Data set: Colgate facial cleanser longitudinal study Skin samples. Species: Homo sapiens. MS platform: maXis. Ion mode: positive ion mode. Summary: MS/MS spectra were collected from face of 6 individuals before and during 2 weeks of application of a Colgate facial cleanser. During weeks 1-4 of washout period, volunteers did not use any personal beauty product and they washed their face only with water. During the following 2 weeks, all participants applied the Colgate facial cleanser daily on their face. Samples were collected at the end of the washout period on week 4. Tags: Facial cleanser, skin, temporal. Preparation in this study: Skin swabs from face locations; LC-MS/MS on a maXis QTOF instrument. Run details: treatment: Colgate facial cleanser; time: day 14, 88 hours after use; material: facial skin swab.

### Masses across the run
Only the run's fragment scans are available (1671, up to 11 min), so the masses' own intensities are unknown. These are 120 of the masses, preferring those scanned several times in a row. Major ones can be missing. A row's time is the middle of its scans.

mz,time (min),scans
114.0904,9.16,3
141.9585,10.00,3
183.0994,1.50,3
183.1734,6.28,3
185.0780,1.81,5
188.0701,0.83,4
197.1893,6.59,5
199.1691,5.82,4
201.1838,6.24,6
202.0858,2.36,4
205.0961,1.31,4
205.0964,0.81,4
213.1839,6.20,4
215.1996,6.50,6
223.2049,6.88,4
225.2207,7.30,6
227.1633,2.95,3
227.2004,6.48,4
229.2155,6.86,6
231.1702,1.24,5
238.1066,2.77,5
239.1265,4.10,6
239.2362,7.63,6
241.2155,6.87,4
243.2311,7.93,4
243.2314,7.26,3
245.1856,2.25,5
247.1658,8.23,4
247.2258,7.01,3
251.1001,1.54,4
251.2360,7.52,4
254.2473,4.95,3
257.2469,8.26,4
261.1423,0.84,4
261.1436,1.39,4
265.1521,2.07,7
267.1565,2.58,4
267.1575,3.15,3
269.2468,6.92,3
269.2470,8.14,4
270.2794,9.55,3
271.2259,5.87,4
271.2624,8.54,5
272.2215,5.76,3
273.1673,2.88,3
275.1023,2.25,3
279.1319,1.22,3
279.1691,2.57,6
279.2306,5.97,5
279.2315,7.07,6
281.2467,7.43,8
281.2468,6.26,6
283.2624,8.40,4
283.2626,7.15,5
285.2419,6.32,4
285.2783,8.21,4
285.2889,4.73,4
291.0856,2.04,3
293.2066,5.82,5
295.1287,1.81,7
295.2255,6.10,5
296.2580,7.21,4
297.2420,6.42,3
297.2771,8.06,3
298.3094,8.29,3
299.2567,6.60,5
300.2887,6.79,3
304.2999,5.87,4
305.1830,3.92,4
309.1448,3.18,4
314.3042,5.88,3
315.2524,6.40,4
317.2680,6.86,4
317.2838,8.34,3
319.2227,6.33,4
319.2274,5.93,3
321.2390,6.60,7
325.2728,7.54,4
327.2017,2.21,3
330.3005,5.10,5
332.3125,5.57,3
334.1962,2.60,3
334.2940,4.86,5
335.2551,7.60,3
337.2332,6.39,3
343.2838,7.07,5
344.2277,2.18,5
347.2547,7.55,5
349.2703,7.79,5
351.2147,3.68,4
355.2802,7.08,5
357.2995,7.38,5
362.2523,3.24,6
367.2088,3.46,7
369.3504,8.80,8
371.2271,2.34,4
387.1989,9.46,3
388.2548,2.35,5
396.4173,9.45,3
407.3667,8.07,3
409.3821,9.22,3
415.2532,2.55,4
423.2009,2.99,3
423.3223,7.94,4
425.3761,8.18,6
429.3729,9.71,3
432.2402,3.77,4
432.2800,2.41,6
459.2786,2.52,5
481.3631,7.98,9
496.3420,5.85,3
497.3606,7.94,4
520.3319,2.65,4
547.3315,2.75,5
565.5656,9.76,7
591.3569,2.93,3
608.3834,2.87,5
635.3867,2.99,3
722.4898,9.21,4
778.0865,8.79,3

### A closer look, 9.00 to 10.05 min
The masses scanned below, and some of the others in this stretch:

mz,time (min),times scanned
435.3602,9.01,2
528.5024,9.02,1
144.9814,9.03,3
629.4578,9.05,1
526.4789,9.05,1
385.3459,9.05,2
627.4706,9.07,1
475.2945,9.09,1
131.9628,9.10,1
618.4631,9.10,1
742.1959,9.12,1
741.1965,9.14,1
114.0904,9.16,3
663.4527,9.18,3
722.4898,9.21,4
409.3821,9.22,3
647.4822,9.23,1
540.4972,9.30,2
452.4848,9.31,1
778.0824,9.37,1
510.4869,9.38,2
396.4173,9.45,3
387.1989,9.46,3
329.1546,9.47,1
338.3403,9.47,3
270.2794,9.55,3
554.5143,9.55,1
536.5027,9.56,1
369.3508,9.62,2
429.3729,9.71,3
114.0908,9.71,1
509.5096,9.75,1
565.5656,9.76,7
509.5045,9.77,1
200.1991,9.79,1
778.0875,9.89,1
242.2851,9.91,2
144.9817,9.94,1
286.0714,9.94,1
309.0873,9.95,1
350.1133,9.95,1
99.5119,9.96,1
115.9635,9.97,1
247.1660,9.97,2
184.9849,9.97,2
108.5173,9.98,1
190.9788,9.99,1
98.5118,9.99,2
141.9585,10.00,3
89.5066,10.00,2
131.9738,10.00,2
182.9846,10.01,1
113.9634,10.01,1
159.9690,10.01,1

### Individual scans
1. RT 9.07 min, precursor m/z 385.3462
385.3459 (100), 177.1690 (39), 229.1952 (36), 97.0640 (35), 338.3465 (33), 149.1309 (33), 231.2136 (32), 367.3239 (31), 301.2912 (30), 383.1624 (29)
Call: Ion formula probably C27H45O+. Some main peaks are unassigned, so the spectrum may be mixed.

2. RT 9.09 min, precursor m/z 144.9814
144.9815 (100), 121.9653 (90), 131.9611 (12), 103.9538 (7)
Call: Likely inorganic or metal-containing ion.

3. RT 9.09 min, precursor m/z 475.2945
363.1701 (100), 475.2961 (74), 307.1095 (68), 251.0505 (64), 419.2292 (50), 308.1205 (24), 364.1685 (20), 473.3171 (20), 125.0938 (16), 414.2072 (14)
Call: Ion formula C28H44O4P+; adduct and structure open. This scan alone may not settle the call.

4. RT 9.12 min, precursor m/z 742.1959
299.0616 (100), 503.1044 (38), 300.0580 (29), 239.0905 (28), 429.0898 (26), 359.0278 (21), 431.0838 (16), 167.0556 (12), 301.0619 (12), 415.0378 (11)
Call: Likely siloxane background ion.

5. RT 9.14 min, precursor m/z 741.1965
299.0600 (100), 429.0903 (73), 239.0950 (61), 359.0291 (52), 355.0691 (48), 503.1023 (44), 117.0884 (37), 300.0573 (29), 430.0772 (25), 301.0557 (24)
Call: Likely siloxane background ion. This scan alone may not settle the call.

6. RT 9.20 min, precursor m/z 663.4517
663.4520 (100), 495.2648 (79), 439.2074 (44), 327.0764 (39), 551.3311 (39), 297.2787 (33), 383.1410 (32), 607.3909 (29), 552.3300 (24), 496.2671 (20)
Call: Likely Tris(2,4-di-tert-butylphenyl)phosphate, CC(C)(C)c1ccc(OP(=O)(Oc2ccc(C(C)(C)C)cc2C(C)(C)C)Oc2ccc(C(C)(C)C)cc2C(C)(C)C)c(C(C)(C)C)c1 or a close isomer (C42H63O4P, [M+H]+).
Ranked candidates for C42H63O4P [M+H]+:
- Tris(2,4-di-tert-butylphenyl)phosphate, CC(C)(C)c1ccc(OP(=O)(Oc2ccc(C(C)(C)C)cc2C(C)(C)C)Oc2ccc(C(C)(C)C)cc2C(C)(C)C)c(C(C)(C)C)c1, p=32%
- tris(3,4-ditert-butylphenyl) phosphate, CC(C)(C)c1ccc(OP(=O)(Oc2ccc(C(C)(C)C)c(C(C)(C)C)c2)Oc2ccc(C(C)(C)C)c(C(C)(C)C)c2)cc1C(C)(C)C, p=4%
- tris(3,5-ditert-butylphenyl) phosphate, CC(C)(C)c1cc(OP(=O)(Oc2cc(C(C)(C)C)cc(C(C)(C)C)c2)Oc2cc(C(C)(C)C)cc(C(C)(C)C)c2)cc(C(C)(C)C)c1, p=4%
- tris(2,6-ditert-butylphenyl) phosphate, CC(C)(C)c1cccc(C(C)(C)C)c1OP(=O)(Oc1c(C(C)(C)C)cccc1C(C)(C)C)Oc1c(C(C)(C)C)cccc1C(C)(C)C, p=3%
- other, p=57%
Peak formulas, by exact mass:
- 327.0764: C18H16O4P+
- 383.1410: C22H24O4P+
- 495.2648: C30H40O4P+
- 551.3311: C34H48O4P+
- 607.3909: C38H56O4P+ (C4H8 lost)
- 663.4520: C42H64O4P+ (precursor)

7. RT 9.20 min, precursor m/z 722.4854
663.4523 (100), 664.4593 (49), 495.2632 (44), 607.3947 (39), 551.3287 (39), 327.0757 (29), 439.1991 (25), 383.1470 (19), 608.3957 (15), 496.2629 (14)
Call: Ion formula probably C44H69NO5P+.
Peak formulas, by exact mass:
- 327.0757: C18H16O4P+
- 439.1991: C26H32O4P+
- 495.2632: C30H40O4P+
- 496.2629: C29H39NO4P+
- 551.3287: C34H48O4P+
- 663.4523: C42H64O4P+ (C2H5NO lost)

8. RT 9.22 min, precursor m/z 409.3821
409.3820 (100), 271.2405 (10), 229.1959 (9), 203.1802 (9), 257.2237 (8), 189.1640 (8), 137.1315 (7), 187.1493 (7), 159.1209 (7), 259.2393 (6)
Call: Ion formula probably C30H49+.
Peak formulas, by exact mass:
- 137.1315: C10H17+
- 187.1493: C14H19+
- 189.1640: C14H21+
- 203.1802: C15H23+
- 229.1959: C17H25+
- 271.2405: C20H31+
- 409.3820: C30H49+ (precursor)

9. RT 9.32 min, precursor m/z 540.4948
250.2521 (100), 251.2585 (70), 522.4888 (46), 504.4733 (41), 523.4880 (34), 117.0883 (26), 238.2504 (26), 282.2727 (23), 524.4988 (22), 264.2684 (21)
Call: Ion formula C33H66NO4+; adduct and structure open.
Peak formulas, by exact mass:
- 250.2521: C17H32N+
- 264.2684: C18H34N+
- 504.4733: C33H62NO2+ (2 H2O lost)
- 522.4888: C33H64NO3+ (H2O lost)

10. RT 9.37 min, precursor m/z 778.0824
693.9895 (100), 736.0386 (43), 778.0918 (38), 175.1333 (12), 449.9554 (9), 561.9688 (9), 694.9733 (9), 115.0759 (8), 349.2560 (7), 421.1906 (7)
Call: Mass differences fit C3H6 to 736.0386. By mass alone: 115.0759 C6H11O2+.

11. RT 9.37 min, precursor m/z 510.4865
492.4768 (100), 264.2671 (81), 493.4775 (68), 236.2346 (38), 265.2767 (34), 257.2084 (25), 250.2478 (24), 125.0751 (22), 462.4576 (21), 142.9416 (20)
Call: Likely formula C32H63NO3 ([M+H]+, ion C32H64NO3+).

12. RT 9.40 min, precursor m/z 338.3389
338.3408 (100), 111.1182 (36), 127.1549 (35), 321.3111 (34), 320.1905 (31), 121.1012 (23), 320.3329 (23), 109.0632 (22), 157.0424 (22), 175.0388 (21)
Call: Ion formula probably C22H44NO+. This scan alone may not settle the call.

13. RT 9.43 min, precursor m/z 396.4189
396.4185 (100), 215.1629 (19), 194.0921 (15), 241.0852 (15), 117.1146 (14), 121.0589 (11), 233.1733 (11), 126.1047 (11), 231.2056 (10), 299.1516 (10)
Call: Ion formula probably C26H54NO+. This scan alone may not settle the call.

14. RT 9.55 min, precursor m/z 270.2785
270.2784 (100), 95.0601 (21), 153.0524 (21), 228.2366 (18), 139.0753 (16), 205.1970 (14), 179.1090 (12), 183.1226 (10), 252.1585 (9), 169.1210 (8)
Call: Ion formula C17H36NO+; adduct and structure open. This scan alone may not settle the call.

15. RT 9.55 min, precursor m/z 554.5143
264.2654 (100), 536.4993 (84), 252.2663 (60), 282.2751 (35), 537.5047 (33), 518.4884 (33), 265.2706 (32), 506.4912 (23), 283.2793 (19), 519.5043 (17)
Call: Ion formula C34H68NO4+; adduct and structure open. Some main peaks are unassigned, so the spectrum may be mixed.

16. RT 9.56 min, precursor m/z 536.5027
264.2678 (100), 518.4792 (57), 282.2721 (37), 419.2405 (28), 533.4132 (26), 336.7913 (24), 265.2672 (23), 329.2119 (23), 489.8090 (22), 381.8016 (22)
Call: Ion formula probably C34H66NO3+. Some main peaks are unassigned, so the spectrum may be mixed.

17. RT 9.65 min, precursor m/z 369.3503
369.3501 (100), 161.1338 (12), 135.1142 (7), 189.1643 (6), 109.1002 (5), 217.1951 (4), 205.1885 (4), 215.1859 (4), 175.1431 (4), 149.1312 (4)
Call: Ion formula C27H45+; adduct and structure open.

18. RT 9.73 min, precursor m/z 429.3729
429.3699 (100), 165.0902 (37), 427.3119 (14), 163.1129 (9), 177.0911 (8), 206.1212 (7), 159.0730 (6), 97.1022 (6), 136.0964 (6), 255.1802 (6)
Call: Ion formula C29H49O2+; adduct and structure open.

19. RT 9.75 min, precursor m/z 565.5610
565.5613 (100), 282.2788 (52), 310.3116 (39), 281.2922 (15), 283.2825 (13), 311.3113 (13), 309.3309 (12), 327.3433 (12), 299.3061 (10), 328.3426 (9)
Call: [M+H]+ of C36H72N2O2; a weak lead is N-[2-(hexadecanoylamino)ethyl]octadecanamide, CCCCCCCCCCCCCCCCCC(=O)NCCNC(=O)CCCCCCCCCCCCCCC or something close to it. This scan alone may not settle the call.
Peak formulas, by exact mass:
- 282.2788: C18H36NO+
- 299.3061: C18H39N2O+
- 310.3116: C20H40NO+
- 565.5613: C36H73N2O2+ (precursor)

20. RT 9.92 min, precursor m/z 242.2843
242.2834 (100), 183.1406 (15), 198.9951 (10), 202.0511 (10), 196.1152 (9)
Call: Ion formula C16H36N+; adduct and structure open.

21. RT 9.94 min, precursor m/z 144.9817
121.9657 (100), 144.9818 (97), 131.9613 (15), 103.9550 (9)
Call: Ion formula probably C5H2N2NaS+. This scan alone may not settle the call. Some main peaks are unassigned, so the spectrum may be mixed.

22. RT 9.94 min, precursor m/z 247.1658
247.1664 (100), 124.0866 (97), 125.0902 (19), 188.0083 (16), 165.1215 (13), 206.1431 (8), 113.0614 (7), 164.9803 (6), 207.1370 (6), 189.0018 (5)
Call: Ion formula C12H19N6+; adduct and structure open. This scan alone may not settle the call.
Peak formulas, by exact mass:
- 124.0866: C6H10N3+
- 247.1664: C12H19N6+ (precursor)

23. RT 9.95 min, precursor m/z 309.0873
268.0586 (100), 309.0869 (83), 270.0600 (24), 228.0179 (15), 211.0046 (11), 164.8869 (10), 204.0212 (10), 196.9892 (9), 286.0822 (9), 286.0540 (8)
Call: Ion formula probably C17H14ClN4+. This scan alone may not settle the call. Some main peaks are unassigned, so the spectrum may be mixed.

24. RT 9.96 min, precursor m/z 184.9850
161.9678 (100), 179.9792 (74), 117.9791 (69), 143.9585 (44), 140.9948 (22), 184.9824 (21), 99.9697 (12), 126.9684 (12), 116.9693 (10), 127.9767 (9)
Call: Likely inorganic or metal-containing ion.

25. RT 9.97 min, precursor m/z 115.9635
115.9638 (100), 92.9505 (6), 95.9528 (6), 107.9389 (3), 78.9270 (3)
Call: Likely inorganic or metal-containing ion. This scan alone may not settle the call.

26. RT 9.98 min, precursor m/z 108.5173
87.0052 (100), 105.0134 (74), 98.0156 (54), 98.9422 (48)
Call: Likely inorganic or metal-containing ion. This scan alone may not settle the call.

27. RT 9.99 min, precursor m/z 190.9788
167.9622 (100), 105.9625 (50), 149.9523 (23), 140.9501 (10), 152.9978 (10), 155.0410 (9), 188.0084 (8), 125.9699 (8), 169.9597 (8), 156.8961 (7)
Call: Likely inorganic or metal-containing ion.

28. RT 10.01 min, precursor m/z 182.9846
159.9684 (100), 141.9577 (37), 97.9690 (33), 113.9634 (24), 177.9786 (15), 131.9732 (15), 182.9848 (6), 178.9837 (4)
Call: Likely inorganic or metal-containing ion.

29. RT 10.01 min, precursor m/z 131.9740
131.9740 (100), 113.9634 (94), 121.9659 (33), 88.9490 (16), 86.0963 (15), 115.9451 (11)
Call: Reads as iron adduct ion (FeC2H6NO2+). This scan alone may not settle the call.

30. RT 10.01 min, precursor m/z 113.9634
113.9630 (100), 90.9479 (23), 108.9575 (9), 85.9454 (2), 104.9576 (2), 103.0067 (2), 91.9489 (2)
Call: Likely inorganic or metal-containing ion.

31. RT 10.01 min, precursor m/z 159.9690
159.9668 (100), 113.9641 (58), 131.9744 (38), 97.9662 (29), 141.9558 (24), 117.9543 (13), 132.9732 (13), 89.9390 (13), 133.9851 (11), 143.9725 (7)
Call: Likely inorganic or metal-containing ion.

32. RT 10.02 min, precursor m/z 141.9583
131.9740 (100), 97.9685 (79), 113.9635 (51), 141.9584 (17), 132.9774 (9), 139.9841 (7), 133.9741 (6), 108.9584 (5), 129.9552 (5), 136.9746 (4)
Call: Likely inorganic or metal-containing ion.

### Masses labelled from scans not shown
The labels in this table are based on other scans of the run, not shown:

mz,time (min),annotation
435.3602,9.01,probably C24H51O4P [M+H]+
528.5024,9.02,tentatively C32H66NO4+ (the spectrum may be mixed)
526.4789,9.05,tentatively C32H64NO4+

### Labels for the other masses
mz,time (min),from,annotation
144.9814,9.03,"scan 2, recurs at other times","probably an inorganic or metal-containing ion (perhaps background, or a peak's tail)"
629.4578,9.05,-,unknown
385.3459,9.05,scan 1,tentatively C27H45O+ (the spectrum may be mixed)
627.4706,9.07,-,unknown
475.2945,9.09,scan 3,probably C28H44O4P+
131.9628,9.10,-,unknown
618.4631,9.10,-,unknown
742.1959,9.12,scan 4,probably a siloxane background ion
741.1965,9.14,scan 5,probably a siloxane background ion
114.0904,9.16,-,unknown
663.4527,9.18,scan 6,"likely Tris(2,4-di-tert-butylphenyl)phosphate or an isomer, C42H63O4P [M+H]+, usually a lab contaminant"
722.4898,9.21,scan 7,tentatively C44H69NO5P+
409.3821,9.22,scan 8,tentatively C30H49+
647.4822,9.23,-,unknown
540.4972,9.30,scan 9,C33H66NO4+
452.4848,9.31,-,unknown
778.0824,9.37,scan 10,unknown
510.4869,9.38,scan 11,probably C32H63NO3 [M+H]+
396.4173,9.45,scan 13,tentatively C26H54NO+
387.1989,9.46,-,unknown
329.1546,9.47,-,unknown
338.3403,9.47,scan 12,tentatively C22H44NO+
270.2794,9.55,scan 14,probably C17H36NO+
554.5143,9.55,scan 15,probably C34H68NO4+ (the spectrum may be mixed)
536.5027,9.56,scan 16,tentatively C34H66NO3+ (the spectrum may be mixed)
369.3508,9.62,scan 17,probably C27H45+
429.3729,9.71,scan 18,probably C29H49O2+
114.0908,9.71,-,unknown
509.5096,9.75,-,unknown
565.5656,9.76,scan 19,"tentatively N-[2-(hexadecanoylamino)ethyl]octadecanamide or an isomer, C36H72N2O2 [M+H]+, usually a lab contaminant"
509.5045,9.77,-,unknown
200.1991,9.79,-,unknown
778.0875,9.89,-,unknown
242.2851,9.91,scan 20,probably C16H36N+
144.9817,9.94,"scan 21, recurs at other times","tentatively C5H2N2NaS+ (the spectrum may be mixed) (perhaps background, or a peak's tail)"
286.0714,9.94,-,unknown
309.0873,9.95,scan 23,tentatively C17H14ClN4+ (the spectrum may be mixed)
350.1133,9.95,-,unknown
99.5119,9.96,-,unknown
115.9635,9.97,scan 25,probably an inorganic or metal-containing ion
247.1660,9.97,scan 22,probably C12H19N6+
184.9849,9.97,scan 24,probably an inorganic or metal-containing ion
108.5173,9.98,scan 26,probably an inorganic or metal-containing ion
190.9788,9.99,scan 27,probably an inorganic or metal-containing ion
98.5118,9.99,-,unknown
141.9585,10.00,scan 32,probably an inorganic or metal-containing ion
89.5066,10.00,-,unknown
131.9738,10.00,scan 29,probably an iron adduct ion
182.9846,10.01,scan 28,probably an inorganic or metal-containing ion
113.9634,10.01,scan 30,probably an inorganic or metal-containing ion
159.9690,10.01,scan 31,probably an inorganic or metal-containing ion